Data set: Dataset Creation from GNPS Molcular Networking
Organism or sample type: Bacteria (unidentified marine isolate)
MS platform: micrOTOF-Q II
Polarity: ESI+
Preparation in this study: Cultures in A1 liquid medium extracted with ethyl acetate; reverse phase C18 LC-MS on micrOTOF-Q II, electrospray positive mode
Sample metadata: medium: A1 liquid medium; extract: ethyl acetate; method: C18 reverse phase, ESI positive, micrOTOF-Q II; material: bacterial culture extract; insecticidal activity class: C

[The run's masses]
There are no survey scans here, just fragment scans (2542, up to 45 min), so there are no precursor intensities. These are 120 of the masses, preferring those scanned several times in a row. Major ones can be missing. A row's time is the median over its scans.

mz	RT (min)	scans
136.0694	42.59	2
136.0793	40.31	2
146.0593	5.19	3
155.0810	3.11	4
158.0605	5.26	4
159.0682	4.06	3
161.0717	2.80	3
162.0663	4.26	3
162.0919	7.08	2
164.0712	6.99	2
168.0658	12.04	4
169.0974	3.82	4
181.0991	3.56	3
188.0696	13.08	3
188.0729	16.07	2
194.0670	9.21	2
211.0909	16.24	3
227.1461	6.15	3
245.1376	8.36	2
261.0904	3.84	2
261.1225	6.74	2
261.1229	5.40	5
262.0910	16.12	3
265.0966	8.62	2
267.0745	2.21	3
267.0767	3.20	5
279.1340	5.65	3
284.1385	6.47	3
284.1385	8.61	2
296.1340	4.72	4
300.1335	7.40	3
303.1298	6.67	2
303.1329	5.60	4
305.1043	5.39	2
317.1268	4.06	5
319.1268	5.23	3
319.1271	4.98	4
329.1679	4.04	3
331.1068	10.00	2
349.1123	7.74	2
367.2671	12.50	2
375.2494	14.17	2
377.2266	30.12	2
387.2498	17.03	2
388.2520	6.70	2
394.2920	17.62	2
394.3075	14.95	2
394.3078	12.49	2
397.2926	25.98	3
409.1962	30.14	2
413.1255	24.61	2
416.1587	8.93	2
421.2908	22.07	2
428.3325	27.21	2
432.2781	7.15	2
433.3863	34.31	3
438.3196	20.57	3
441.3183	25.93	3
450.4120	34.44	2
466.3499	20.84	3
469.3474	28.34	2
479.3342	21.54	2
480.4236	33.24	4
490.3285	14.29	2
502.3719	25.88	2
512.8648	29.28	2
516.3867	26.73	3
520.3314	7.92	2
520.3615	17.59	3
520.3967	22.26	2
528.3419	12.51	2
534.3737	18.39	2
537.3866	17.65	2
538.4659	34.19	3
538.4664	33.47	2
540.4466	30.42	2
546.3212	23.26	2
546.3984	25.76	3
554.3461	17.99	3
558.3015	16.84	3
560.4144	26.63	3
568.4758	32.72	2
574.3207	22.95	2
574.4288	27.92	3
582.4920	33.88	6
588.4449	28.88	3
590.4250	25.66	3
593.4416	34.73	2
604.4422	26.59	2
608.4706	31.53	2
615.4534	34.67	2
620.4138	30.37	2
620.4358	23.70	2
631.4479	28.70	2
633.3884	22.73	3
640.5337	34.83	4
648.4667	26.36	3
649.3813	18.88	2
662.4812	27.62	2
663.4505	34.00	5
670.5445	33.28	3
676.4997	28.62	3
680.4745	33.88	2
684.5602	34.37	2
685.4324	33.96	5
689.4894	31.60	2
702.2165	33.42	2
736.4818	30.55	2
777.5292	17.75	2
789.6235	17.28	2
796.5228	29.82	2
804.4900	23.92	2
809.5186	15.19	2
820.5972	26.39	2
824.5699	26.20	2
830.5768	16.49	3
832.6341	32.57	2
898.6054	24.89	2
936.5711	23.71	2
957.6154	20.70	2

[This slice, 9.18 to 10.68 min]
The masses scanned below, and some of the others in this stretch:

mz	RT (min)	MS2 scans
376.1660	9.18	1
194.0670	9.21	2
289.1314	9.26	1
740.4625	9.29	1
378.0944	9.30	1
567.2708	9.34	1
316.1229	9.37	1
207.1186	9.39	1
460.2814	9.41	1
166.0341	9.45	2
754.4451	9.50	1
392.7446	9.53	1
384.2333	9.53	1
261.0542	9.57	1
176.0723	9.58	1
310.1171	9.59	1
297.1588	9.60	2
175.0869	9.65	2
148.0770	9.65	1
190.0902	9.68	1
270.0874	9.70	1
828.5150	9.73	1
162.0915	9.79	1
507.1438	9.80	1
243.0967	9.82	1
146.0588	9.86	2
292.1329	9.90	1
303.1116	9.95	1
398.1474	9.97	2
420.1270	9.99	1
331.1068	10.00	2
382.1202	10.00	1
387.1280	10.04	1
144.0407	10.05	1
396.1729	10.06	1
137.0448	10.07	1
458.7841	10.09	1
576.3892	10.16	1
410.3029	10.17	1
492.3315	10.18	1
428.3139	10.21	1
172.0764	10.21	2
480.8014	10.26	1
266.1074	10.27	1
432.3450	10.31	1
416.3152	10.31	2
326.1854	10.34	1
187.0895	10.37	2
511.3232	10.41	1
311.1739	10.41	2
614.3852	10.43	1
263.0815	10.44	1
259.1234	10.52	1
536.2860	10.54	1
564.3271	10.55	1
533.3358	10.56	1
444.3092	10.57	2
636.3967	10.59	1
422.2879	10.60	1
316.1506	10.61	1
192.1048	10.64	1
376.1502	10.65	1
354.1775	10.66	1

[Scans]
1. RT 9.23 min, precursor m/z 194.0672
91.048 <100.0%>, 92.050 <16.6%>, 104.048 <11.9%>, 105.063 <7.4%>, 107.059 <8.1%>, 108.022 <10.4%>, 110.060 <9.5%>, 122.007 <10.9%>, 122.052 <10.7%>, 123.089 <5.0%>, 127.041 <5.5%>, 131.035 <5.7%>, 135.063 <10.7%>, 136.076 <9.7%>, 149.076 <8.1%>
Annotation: Formula: undetermined. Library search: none.

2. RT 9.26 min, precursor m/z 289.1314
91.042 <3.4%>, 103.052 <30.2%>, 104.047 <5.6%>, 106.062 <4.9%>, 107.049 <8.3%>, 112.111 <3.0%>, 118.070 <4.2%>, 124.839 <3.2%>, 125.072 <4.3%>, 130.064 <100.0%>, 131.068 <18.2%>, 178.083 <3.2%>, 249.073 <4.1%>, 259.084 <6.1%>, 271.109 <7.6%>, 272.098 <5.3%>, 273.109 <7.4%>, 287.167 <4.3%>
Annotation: Tentative formulas, best first: C12H22N2O4P+, score 0.15. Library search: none.

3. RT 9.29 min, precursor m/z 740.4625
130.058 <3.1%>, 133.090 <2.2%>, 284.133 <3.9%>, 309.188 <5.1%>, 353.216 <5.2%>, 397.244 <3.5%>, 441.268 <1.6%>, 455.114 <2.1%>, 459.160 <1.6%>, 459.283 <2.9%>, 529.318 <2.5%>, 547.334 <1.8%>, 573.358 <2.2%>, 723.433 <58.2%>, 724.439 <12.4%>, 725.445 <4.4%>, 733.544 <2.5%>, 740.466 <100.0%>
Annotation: [M+NH4]+ of C32H66O17; a weak lead is HO-PEG16-OH, OCCOCCOCCOCCOCCOCCOCCOCCOCCOCCOCCOCCOCCOCCOCCOCCO or something close to it.
Possible structures for C32H66O17 [M+NH4]+ (probability):
- HO-PEG16-OH, OCCOCCOCCOCCOCCOCCOCCOCCOCCOCCOCCOCCOCCOCCOCCOCCO 49%
- something else 51%
Peak assignments:
- 284.133 C10H22NO8+
- 309.188 C14H29O7+
- 353.216 C16H33O8+
- 723.433 C32H67O17+ (NH3 lost)
- 740.466 C32H70NO17+ (precursor)

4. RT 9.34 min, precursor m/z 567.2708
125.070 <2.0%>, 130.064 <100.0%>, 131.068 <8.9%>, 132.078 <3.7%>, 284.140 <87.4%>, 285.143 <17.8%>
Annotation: The ion is C32H35N6O4+. Class: Carboxylic acids and derivatives.
Peak assignments:
- 130.064 C9H8N+

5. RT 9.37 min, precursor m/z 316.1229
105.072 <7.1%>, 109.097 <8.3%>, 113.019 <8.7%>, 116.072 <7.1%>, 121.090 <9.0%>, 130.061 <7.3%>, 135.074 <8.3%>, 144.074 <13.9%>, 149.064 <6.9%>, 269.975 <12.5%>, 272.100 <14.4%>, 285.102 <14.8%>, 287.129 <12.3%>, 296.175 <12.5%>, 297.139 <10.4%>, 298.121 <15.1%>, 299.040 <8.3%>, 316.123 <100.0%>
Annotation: Small ions: 116.072 C5H10NO2+. Formula: undetermined. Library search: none.

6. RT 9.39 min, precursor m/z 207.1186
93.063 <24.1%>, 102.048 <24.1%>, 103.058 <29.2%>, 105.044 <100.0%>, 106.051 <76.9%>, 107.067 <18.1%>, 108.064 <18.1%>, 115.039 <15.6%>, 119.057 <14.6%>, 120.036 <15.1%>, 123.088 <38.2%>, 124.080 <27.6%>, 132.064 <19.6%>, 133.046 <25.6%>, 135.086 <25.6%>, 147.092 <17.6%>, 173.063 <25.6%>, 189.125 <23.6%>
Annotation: Small ions: 132.064 C5H10NO3+. Formula: undetermined. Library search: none.

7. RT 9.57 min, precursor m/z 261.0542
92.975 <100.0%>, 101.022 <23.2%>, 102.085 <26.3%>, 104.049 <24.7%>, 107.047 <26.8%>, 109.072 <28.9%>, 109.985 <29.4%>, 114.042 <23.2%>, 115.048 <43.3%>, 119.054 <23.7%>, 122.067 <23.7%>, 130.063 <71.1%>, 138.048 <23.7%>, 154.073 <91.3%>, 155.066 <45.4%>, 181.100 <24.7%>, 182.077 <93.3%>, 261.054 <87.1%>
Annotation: Small ions: 115.048 C4H7N2O2+. Formula: undetermined. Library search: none.

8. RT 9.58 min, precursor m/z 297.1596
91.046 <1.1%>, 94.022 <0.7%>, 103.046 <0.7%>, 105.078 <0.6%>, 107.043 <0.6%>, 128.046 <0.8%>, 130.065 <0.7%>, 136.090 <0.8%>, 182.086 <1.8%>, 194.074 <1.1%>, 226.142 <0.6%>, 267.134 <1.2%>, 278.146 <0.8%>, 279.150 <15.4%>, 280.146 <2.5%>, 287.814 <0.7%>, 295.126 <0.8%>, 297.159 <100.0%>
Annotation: Tentative composition C18H21N2O2+.
Peak assignments:
- 130.065 C9H8N+
- 279.150 C18H19N2O+ (H2O lost)
- 297.159 C18H21N2O2+ (precursor)

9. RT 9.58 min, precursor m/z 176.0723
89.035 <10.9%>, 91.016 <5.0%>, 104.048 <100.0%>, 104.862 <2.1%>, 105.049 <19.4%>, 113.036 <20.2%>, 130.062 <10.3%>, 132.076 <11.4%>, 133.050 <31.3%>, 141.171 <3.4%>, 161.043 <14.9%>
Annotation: C10H10NO2+; most likely C10H9NO2 as [M+H]+. No structure assigned.
Peak assignments:
- 104.048 C7H6N+ (C3H4O2 lost)
- 113.036 C9H5+ (CH5NO2 lost)

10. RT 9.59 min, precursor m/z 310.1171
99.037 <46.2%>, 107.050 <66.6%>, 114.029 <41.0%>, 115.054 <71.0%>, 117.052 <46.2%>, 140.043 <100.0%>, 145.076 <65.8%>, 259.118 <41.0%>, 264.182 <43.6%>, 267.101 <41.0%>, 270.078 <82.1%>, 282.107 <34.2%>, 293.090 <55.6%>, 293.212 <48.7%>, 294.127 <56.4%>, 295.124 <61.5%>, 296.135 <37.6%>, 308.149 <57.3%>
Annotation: Losses from the precursor: NH3 to 293.090. Formula: undetermined. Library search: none.

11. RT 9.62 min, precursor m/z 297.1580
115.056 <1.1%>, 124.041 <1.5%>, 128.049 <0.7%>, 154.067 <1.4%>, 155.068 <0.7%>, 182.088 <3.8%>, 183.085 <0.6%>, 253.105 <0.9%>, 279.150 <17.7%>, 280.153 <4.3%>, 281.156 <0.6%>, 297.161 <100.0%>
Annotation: C18H21N2O2+; most likely C18H20N2O2 as [M+H]+. No structure assigned.
Possible structures for C18H20N2O2 [M+H]+ (probability):
- CC12CCC(c3c(C(=O)O)nn(-c4ccccc4)c31)C2(C)C 15%
- CC1CC(=O)C2=C(C1)N1CCc3ccccc3C1CC2=NO 15%
- 8,8-dipyridin-2-yloct-7-enoic acid, O=C(O)CCCCCC=C(c1ccccn1)c1ccccn1 4%
- something else 66%
Peak assignments:
- 279.150 C18H19N2O+ (H2O lost)
- 297.161 C18H21N2O2+ (precursor)

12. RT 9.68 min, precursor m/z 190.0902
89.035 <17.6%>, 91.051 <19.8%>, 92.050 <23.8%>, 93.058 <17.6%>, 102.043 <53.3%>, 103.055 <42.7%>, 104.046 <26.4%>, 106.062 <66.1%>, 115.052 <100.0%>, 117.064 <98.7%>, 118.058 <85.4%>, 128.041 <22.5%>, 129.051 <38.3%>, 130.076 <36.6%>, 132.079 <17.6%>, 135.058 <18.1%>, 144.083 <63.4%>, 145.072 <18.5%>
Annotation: Losses from the precursor: CH2O2 to 144.083. Formula: undetermined. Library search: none.

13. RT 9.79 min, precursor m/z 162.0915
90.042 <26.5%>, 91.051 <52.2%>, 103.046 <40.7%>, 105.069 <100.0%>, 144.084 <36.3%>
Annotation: The ion is C10H12NO+.

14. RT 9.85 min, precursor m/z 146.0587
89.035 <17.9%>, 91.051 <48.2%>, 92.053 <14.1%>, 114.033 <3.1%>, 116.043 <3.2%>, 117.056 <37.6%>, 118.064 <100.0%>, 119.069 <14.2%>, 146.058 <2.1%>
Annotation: The ion is C9H8NO+. A better scan would help confirm this.
Peak assignments:
- 118.064 C8H8N+ (CO lost)
- 146.058 C9H8NO+ (precursor)

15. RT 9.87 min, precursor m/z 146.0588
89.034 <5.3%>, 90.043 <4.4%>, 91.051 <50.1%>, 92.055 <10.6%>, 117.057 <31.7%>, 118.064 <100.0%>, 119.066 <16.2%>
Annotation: The ion is C9H8NO+. A better scan would help confirm this.
Peak assignments:
- 118.064 C8H8N+ (CO lost)

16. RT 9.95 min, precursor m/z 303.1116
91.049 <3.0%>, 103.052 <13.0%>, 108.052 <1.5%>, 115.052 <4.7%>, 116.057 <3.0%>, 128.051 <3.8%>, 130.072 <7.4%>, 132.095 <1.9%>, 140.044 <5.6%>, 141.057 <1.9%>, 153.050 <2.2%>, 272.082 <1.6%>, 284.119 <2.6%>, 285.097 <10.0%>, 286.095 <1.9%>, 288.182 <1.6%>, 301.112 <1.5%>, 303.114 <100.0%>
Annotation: Losses from the precursor: H2O to 285.097, C6H10O5 to 141.057. Formula: undetermined. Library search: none.

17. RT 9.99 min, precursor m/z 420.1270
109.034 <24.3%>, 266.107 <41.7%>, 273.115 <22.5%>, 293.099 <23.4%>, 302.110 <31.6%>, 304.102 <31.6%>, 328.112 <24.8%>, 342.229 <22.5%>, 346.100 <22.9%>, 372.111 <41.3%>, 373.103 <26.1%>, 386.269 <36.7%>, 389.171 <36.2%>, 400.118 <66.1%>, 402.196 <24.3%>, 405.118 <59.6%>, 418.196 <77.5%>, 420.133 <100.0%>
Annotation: Losses from the precursor: HF to 400.118. Formula: undetermined. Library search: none.

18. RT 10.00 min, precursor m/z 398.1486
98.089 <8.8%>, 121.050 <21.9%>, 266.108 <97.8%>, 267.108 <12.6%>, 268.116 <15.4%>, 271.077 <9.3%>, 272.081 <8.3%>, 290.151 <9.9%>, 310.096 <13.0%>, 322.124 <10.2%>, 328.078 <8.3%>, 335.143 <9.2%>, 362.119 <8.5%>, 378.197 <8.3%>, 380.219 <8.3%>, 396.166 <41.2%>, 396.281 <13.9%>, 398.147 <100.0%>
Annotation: Losses from the precursor: C5H8O4 to 266.108. Formula: undetermined. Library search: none.

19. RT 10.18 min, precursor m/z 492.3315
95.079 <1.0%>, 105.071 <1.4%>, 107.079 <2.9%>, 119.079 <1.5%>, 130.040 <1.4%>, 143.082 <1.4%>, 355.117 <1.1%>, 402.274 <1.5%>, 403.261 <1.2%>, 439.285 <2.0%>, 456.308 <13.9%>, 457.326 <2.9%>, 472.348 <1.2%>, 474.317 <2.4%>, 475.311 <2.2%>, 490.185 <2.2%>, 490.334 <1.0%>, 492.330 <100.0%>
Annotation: Tentative composition C28H46NO6+.
Peak assignments:
- 105.071 C8H9+
- 403.261 C28H35O2+
- 439.285 C28H39O4+ (2 H2O + NH3 lost)
- 456.308 C28H42NO4+ (2 H2O lost)
- 474.317 C28H44NO5+ (H2O lost)
- 492.330 C28H46NO6+ (precursor)

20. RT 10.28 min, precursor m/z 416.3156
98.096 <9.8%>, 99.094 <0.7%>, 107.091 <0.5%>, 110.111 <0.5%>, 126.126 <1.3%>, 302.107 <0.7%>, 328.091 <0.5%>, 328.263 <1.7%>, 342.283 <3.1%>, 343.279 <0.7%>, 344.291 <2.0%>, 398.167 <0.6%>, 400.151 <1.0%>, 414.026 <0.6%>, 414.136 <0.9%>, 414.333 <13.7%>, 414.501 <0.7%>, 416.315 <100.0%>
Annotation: Small ions: 126.126 C8H16N+, 98.096 C6H12N+. Formula: undetermined. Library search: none.

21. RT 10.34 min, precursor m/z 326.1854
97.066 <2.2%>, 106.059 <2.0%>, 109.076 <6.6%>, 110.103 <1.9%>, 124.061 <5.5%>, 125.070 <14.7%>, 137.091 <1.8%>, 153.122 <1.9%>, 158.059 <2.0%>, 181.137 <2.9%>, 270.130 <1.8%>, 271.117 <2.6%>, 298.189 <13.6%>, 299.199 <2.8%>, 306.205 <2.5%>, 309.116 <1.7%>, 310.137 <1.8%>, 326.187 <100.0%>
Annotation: Losses from the precursor: CO to 298.189. Formula: undetermined. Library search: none.

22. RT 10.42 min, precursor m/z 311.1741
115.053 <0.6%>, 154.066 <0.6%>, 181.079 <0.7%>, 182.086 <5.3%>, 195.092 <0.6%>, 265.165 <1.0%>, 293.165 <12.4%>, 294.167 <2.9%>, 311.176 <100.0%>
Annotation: C19H23N2O2+; most likely C19H22N2O2 as [M+H]+. No structure assigned.
Possible structures for C19H22N2O2 [M+H]+ (probability):
- O=C(O)CCCCCCCc1nccc2c1[nH]c1ccccc12 (in silico) 17%
- 9-cyclopenta[f]indazol-3-ylnonanoic acid, O=C(O)CCCCCCCCC1=NN=c2cc3c(cc21)=CC=C3 12%
- something else 71%
Peak assignments:
- 115.053 C9H7+
- 154.066 C11H8N+
- 195.092 C13H11N2+
- 293.165 C19H21N2O+ (H2O lost)
- 311.176 C19H23N2O2+ (precursor)

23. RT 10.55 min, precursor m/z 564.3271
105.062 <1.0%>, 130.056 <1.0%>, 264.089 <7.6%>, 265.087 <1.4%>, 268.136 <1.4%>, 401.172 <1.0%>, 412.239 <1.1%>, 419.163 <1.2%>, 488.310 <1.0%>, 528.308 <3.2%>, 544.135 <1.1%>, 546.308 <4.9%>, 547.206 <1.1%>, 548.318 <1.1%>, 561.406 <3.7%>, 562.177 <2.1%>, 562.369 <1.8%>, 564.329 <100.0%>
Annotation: Formula: undetermined. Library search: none.

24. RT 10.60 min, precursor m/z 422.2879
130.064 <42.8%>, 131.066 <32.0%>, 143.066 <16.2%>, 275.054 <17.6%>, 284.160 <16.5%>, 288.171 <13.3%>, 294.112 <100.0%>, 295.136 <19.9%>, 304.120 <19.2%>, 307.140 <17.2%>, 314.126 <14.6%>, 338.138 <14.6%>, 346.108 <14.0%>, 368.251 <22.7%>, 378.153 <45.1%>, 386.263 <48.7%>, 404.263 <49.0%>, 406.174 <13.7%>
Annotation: Losses from the precursor: 2 H2O to 386.263, 3 H2O to 368.251. Formula: undetermined. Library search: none.

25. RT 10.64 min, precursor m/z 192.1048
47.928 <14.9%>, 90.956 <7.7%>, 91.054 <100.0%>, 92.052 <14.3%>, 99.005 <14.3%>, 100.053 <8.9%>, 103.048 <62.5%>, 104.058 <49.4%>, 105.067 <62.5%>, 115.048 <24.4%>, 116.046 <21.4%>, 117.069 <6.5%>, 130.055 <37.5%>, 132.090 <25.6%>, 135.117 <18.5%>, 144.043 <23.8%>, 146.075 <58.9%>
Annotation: Small ions: 115.048 C4H7N2O2+. Formula: undetermined. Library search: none.

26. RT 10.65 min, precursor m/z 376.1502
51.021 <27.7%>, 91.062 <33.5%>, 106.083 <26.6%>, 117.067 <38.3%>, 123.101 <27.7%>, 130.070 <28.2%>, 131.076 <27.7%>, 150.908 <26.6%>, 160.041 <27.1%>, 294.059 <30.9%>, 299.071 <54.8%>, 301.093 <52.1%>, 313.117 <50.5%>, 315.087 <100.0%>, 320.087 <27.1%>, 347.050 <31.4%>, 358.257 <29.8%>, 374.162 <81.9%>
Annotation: Losses from the precursor: C4H8 to 320.087. Formula: undetermined. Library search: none.

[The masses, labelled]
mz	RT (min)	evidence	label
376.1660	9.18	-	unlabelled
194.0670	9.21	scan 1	unlabelled
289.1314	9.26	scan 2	unlabelled
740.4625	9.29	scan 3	tentatively HO-PEG16-OH or an isomer, C32H66O17 [M+NH4]+, usually a lab contaminant
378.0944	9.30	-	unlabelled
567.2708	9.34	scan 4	C32H35N6O4+
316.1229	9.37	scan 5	unlabelled
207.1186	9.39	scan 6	unlabelled
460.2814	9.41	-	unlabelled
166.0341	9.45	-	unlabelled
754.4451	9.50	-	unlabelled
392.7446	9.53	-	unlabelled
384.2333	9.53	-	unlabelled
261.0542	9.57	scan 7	unlabelled
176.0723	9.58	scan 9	probably C10H9NO2 [M+H]+
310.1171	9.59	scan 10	unlabelled
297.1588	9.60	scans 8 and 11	probably C18H20N2O2 [M+H]+
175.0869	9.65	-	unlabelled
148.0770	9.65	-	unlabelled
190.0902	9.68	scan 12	unlabelled
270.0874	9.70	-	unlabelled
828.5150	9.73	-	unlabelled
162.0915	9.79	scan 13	probably C10H12NO+
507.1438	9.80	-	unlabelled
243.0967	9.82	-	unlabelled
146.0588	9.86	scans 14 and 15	probably C9H8NO+
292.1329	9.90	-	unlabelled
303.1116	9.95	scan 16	unlabelled
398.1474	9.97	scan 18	unlabelled
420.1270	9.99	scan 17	unlabelled
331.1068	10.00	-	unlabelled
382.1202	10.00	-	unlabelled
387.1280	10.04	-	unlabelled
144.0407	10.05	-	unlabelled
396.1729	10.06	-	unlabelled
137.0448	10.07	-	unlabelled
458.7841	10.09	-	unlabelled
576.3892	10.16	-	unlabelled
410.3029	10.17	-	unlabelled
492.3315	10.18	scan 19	tentatively C28H46NO6+
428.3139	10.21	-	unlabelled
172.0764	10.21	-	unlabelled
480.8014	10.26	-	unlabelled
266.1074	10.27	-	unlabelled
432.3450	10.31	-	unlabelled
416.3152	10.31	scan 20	unlabelled
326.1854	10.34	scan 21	unlabelled
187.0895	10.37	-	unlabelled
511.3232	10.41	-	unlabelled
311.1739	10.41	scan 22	probably C19H22N2O2 [M+H]+
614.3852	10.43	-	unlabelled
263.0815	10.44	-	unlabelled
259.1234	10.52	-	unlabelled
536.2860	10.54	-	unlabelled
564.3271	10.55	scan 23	unlabelled
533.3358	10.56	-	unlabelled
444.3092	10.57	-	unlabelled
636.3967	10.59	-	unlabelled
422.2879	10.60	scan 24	unlabelled
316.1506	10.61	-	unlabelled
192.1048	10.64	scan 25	unlabelled
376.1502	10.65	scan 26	unlabelled
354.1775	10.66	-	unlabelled